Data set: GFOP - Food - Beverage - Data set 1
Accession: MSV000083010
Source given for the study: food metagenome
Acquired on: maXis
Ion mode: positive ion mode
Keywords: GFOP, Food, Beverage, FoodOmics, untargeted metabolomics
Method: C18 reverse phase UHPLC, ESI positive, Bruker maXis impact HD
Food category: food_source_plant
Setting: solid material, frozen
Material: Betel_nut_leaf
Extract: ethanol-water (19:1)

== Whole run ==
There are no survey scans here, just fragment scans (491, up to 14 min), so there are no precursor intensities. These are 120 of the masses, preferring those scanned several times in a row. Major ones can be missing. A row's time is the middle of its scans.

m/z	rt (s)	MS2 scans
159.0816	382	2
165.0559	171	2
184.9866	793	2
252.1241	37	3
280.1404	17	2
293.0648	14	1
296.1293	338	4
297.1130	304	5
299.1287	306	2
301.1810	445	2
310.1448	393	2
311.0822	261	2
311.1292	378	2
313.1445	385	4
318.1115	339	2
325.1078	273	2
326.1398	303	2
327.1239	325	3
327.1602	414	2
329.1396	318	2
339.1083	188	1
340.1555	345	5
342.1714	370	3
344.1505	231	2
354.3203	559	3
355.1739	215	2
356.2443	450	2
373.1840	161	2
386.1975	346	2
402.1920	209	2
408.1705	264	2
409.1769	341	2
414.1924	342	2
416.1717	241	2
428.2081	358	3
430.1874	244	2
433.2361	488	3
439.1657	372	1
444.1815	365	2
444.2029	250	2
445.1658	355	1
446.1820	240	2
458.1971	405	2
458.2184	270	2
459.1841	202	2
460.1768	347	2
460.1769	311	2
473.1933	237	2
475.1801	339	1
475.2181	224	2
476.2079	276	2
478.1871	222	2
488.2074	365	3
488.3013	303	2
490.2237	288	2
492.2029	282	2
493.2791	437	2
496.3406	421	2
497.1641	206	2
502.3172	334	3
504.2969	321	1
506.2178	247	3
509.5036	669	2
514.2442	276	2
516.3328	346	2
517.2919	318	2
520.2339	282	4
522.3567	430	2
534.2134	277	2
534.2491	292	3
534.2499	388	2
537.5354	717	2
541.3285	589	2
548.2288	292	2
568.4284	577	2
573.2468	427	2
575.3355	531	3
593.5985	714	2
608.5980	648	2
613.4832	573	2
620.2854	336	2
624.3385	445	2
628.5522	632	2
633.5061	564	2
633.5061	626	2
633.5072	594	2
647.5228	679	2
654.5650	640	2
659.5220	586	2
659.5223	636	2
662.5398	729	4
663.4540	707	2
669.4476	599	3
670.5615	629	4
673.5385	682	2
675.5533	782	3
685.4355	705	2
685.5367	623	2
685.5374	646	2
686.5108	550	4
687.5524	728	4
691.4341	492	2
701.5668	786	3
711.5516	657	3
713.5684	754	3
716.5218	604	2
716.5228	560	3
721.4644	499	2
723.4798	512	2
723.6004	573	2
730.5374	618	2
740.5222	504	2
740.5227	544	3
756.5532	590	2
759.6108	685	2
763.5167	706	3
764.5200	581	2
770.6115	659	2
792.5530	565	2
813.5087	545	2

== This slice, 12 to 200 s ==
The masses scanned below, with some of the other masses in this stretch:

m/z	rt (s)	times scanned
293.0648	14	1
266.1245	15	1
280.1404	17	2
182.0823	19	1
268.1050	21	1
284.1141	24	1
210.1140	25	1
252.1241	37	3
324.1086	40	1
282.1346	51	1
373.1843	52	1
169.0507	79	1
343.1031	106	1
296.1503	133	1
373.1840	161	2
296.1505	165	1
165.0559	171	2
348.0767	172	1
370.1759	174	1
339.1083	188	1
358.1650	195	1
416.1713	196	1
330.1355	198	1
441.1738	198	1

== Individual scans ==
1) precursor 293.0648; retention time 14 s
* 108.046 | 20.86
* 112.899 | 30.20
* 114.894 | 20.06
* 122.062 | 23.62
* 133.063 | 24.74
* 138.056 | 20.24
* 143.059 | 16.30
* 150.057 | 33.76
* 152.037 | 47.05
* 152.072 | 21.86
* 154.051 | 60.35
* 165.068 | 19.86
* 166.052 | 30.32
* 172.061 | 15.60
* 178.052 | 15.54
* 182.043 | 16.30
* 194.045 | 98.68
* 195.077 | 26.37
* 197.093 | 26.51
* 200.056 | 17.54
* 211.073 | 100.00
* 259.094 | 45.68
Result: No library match. Formula: undetermined.

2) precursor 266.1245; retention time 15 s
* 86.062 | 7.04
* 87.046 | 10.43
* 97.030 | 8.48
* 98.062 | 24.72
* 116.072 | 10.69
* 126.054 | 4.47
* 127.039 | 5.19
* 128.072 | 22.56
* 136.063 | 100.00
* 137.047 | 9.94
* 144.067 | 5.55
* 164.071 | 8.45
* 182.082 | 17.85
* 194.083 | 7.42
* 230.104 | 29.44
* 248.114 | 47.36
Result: Likely formula C10H19NO7 ([M+H]+, ion C10H20NO7+).
Annotated peaks: 86.062 C4H8NO+ loss of C6H12O6; 87.046 C4H7O2+ loss of C6H13NO5; 97.030 C5H5O2+; 98.062 C5H8NO+ loss of C5H12O6; 116.072 C5H10NO2+ loss of C5H10O5; 127.039 C6H7O3+; 128.072 C6H10NO2+ loss of C4H10O5; 136.063 C4H10NO4+ loss of C6H10O3; 144.067 C6H10NO3+ loss of C4H10O4; 164.071 C9H10NO2+; 182.082 C9H12NO3+; 194.083 C10H12NO3+; 230.104 C10H16NO5+ loss of 2 H2O; 248.114 C10H18NO6+ loss of H2O
Ranked candidates for C10H19NO7 [M+H]+: 0.19 1-[(3-carboxypropyl)amino]-1-deoxy-fructofuranose, O=C(O)CCCNCC1(O)OC(CO)C(O)C1O; 0.07 O=C(O)CCCNCC1(O)OCC(O)C(O)C1O; 0.04 O=CC(NCCCC(=O)O)C(O)C(O)C(O)CO (in silico); 0.04 O=C(O)CCCNC1C(O)OC(CO)C(O)C1O; 0.66 none of these

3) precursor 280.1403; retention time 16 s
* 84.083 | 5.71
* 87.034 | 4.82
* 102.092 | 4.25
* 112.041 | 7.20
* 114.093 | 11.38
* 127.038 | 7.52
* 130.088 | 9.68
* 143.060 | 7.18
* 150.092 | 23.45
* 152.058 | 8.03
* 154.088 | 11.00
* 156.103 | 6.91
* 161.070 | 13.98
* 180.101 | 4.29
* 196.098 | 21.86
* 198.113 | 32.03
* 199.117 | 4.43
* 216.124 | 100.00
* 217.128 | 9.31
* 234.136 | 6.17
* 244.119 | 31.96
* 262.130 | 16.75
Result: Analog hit: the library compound | CC(C)(C)C(N)C(=O)OCC(=O)C(O)C(O)C(O)CO | [M+H]+ | delta -14.0157 | -CH2. So [M+H]+ of C11H21NO7. The scaffold is a hypothesis.
Annotated peaks: 102.092 C5H12NO+ loss of C6H10O6; 114.093 C6H12NO+ loss of C5H10O6; 130.088 C6H12NO2+ loss of C5H10O5; 150.092 C9H12NO+; 154.088 C8H12NO2+; 156.103 C8H14NO2+ loss of C3H8O5; 196.098 C10H14NO3+; 198.113 C10H16NO3+; 216.124 C10H18NO4+ loss of CH2O2 + H2O; 234.136 C10H20NO5+ loss of CH2O2; 244.119 C11H18NO5+ loss of 2 H2O; 262.130 C11H20NO6+ loss of H2O

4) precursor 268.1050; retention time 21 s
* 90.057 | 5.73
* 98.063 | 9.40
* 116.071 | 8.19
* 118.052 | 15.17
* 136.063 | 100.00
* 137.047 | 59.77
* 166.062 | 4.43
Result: [M+H]+ of C10H13N5O4, probably Adenosine, Nc1ncnc2c1ncn2C1OC(CO)C(O)C1O. Class: Purine nucleosides.
Annotated peaks: 90.057 C3H8NO2+ loss of C7H6N4O2; 116.071 C5H10NO2+ loss of C5H4N4O2; 118.052 C4H8NO3+ loss of C6H6N4O; 136.063 C5H6N5+ protonated adenine; 137.047 C5H5N4O+ loss of C5H9NO3; 166.062 C7H8N3O2+ loss of C3H6N2O2
Ranked candidates for C10H13N5O4 [M+H]+: 0.80 Adenosine, Nc1ncnc2c1ncn2C1OC(CO)C(O)C1O; 0.20 none of these

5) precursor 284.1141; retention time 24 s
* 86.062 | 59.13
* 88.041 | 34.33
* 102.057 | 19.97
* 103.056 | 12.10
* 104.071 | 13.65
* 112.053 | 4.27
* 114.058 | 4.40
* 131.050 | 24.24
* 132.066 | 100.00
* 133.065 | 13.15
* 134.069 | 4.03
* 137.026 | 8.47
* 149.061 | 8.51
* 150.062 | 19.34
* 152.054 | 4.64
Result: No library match. Candidate ion formulas, none certain: C13H18NO6+, score 0.84. The first would be C13H17NO6 as [M+H]+. If C13H18NO6+: assigned product ions: 149.061 C9H9O2+, 137.026 C7H5O3+, 133.065 C9H9O+, 132.066 C5H10NO3+, 131.050 C9H7O+, 104.071 C4H10NO2+, 103.056 C8H7+, 102.057 C4H8NO2+, 88.041 C3H6NO2+, 86.062 C4H8NO+.

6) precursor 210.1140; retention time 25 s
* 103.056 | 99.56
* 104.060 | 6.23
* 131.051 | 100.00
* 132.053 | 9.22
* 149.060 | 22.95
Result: Composition C11H16NO3+; not identified further.
Annotated peaks: 103.056 C8H7+ loss of C3H9NO3; 131.051 C9H7O+; 149.060 C9H9O2+ loss of C2H7NO
Ranked candidates for C11H12O3 [M+NH4]+: 0.12 1-hydroxyethyl (E)-3-phenylprop-2-enoate, CC(O)OC(=O)C=Cc1ccccc1; 0.88 none of these

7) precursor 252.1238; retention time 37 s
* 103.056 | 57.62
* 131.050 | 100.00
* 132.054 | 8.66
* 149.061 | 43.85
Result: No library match. Candidate ion formulas, none certain: C13H18NO4+, score 0.77. The first would be C13H17NO4 as [M+H]+. If C13H18NO4+: fragment formulas: 149.061 C9H9O2+, 131.050 C9H7O+, 103.056 C8H7+.

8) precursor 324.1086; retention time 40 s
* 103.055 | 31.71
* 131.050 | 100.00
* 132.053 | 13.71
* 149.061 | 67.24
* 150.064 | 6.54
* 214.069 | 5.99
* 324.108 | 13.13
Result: Best ion formula, uncertain: C15H18NO7+.
Annotated peaks: 103.055 C8H7+; 131.050 C9H7O+ loss of C6H11NO6; 149.061 C9H9O2+ loss of C6H9NO5; 324.108 C15H18NO7+ (precursor)

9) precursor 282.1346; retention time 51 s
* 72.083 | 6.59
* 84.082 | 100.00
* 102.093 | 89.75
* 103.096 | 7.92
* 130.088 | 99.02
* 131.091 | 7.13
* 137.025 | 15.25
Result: Best ion formula, uncertain: C14H20NO5+.
Annotated peaks: 84.082 C5H10N+ loss of C9H10O5; 102.093 C5H12NO+ loss of C9H8O4; 130.088 C6H12NO2+ loss of C8H8O3; 137.025 C7H5O3+ loss of C7H15NO2

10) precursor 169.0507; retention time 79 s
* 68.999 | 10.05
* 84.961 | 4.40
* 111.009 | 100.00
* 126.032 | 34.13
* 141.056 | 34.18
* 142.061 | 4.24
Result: [M+H]+ of C8H8O4; best candidate, uncertain: 2,6-Dimethoxyquinone, COC1=CC(=O)C=C(OC)C1=O. Class: Organooxygen compounds.
Annotated peaks: 111.009 C5H3O3+ loss of C3H6O; 141.056 C7H9O3+ loss of CO
Ranked candidates for C8H8O4 [M+H]+: 0.60 2,6-Dimethoxyquinone, COC1=CC(=O)C=C(OC)C1=O; 0.14 2,5-Dimethoxy-1,4-benzoquinone, COC1=CC(=O)C(OC)=CC1=O; 0.05 4,5-dimethoxycyclohexa-3,5-diene-1,2-dione, COC1=CC(=O)C(=O)C=C1OC; 0.04 3,5-dimethoxycyclohexa-3,5-diene-1,2-dione, COC1=CC(=O)C(=O)C(OC)=C1; 0.17 none of these

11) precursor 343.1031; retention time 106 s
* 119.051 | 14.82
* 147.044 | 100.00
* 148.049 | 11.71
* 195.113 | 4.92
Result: Likely formula C15H18O9 ([M+H]+, ion C15H19O9+).
Annotated peaks: 119.051 C8H7O+; 147.044 C9H7O2+ loss of C6H12O7

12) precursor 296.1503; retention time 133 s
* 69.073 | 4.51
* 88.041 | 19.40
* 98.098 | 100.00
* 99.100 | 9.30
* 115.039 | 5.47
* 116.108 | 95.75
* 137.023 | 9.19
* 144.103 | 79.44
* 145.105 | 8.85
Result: Likely formula C15H21NO5 ([M+H]+, ion C15H22NO5+).
Annotated peaks: 88.041 C3H6NO2+; 98.098 C6H12N+ loss of C9H10O5; 115.039 C5H7O3+ loss of C10H15NO2; 116.108 C6H14NO+ loss of C9H8O4; 137.023 C7H5O3+ loss of C8H17NO2; 144.103 C7H14NO2+ loss of C8H8O3

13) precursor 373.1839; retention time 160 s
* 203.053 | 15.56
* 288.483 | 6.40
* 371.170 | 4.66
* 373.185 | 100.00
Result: Likely formula C16H30O8 ([M+Na]+, ion C16H30NaO8+). A better scan would help confirm this.
Annotated peaks: 203.053 C6H12NaO6+ loss of C10H18O2; 373.185 C16H30NaO8+ (precursor)

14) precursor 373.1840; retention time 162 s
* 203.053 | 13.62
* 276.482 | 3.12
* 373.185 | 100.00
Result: Likely formula C16H30O8 ([M+Na]+, ion C16H30NaO8+). A better scan would help confirm this.
Annotated peaks: 203.053 C6H12NaO6+ loss of C10H18O2; 373.185 C16H30NaO8+ (precursor)

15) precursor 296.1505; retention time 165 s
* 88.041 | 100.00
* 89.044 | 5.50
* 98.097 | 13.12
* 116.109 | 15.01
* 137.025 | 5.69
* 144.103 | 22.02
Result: Likely formula C15H21NO5 ([M+H]+, ion C15H22NO5+).
Annotated peaks: 88.041 C3H6NO2+; 98.097 C6H12N+ loss of C9H10O5; 116.109 C6H14NO+ loss of C9H8O4; 137.025 C7H5O3+ loss of C8H17NO2; 144.103 C7H14NO2+ loss of C8H8O3

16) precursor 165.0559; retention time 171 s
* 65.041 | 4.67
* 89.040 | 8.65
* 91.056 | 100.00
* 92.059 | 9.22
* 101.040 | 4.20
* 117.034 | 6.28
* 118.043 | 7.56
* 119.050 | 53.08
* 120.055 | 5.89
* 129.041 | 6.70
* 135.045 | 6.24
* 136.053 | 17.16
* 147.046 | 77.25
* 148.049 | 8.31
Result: Composition C9H9O3+; not identified further. Class: Cinnamic acids and derivatives.
Annotated peaks: 89.040 C7H5+ loss of C2H4O3; 91.056 C7H7+ loss of C2H2O3; 101.040 C8H5+ loss of CH2O2 + H2O; 117.034 C8H5O+ loss of CH4O2; 119.050 C8H7O+ loss of CH2O2; 135.045 C8H7O2+ loss of CH2O; 147.046 C9H7O2+ loss of H2O

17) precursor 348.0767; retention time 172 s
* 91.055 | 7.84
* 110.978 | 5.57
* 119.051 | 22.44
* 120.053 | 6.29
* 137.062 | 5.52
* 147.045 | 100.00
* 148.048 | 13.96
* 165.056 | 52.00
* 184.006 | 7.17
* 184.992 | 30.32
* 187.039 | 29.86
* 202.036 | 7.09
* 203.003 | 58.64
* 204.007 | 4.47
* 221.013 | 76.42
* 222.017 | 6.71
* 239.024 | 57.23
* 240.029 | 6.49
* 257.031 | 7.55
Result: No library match. Formula: undetermined. By mass alone: 91.055 C7H7+.

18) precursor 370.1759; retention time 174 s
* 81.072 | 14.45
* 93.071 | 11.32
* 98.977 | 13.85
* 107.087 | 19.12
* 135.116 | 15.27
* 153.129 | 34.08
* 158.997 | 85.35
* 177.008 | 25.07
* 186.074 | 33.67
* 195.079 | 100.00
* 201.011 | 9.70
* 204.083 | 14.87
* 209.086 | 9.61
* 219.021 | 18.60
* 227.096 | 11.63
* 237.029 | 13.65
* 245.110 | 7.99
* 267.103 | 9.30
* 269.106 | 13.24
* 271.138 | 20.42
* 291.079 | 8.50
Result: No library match. Formula: undetermined. By mass alone: 107.087 C8H11+, 93.071 C7H9+, 81.072 C6H9+.

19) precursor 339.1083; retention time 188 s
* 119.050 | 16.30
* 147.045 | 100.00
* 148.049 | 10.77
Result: [M+H]+ of C16H18O8; a weak lead is 4-P-Coumaroylquinic acid, O=C(C=Cc1ccc(O)cc1)OC1C(O)CC(O)(C(=O)O)CC1O or something close to it.
Annotated peaks: 119.050 C8H7O+; 147.045 C9H7O2+ loss of C7H12O6

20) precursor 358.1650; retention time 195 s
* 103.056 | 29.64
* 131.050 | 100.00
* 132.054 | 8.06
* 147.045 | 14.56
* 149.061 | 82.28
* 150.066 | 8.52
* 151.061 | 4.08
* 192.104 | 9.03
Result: Best ion formula, uncertain: C20H24NO5+.
Annotated peaks: 103.056 C8H7+; 131.050 C9H7O+; 147.045 C9H7O2+; 149.061 C9H9O2+; 151.061 C5H11O5+; 192.104 C11H14NO2+ loss of C9H10O3

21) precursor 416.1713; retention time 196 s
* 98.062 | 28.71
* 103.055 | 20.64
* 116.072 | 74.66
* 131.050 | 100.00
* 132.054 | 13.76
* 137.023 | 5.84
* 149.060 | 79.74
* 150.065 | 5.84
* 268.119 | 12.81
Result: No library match. Formula: undetermined. By mass alone: 116.072 C5H10NO2+, 103.055 C8H7+, 98.062 C5H8NO+.

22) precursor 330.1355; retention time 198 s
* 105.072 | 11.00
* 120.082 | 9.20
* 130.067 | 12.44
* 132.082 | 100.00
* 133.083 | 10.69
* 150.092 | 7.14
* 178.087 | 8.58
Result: Best ion formula, uncertain: C18H20NO5+.
Annotated peaks: 105.072 C8H9+; 120.082 C8H10N+; 130.067 C9H8N+; 132.082 C9H10N+ loss of C9H10O5; 150.092 C9H12NO+ loss of C9H8O4; 178.087 C10H12NO2+ loss of C8H8O3

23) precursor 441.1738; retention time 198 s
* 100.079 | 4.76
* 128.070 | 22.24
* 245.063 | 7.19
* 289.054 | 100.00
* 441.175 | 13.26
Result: Best ion formula, uncertain: C19H30NaO10+. This ion alone may not settle the call.
Annotated peaks: 245.063 C8H14NaO7+ loss of C11H16O3; 289.054 C9H14NaO9+ loss of C10H16O; 441.175 C19H30NaO10+ (precursor)

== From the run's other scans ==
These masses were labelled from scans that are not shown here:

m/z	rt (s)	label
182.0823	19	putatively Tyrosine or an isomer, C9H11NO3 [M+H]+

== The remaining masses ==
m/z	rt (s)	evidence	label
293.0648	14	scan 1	unlabelled
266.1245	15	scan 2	probably C10H19NO7 [M+H]+
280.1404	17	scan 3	probably C11H21NO7 [M+H]+
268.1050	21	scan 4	likely Adenosine, C10H13N5O4 [M+H]+
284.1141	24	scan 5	unlabelled
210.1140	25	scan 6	C11H16NO3+
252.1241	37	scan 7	unlabelled
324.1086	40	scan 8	tentatively C15H18NO7+
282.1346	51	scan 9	tentatively C14H20NO5+
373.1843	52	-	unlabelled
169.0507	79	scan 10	tentatively 2,6-Dimethoxyquinone, C8H8O4 [M+H]+
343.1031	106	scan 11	probably C15H18O9 [M+H]+
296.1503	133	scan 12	probably C15H21NO5 [M+H]+
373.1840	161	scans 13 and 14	probably C16H30O8 [M+Na]+
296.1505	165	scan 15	probably C15H21NO5 [M+H]+
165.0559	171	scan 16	C9H9O3+
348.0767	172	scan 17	unlabelled
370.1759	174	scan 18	unlabelled
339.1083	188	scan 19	tentatively 4-P-Coumaroylquinic acid or an isomer, C16H18O8 [M+H]+
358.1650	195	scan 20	tentatively C20H24NO5+
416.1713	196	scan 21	unlabelled
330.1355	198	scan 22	tentatively C18H20NO5+
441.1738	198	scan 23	tentatively C19H30NaO10+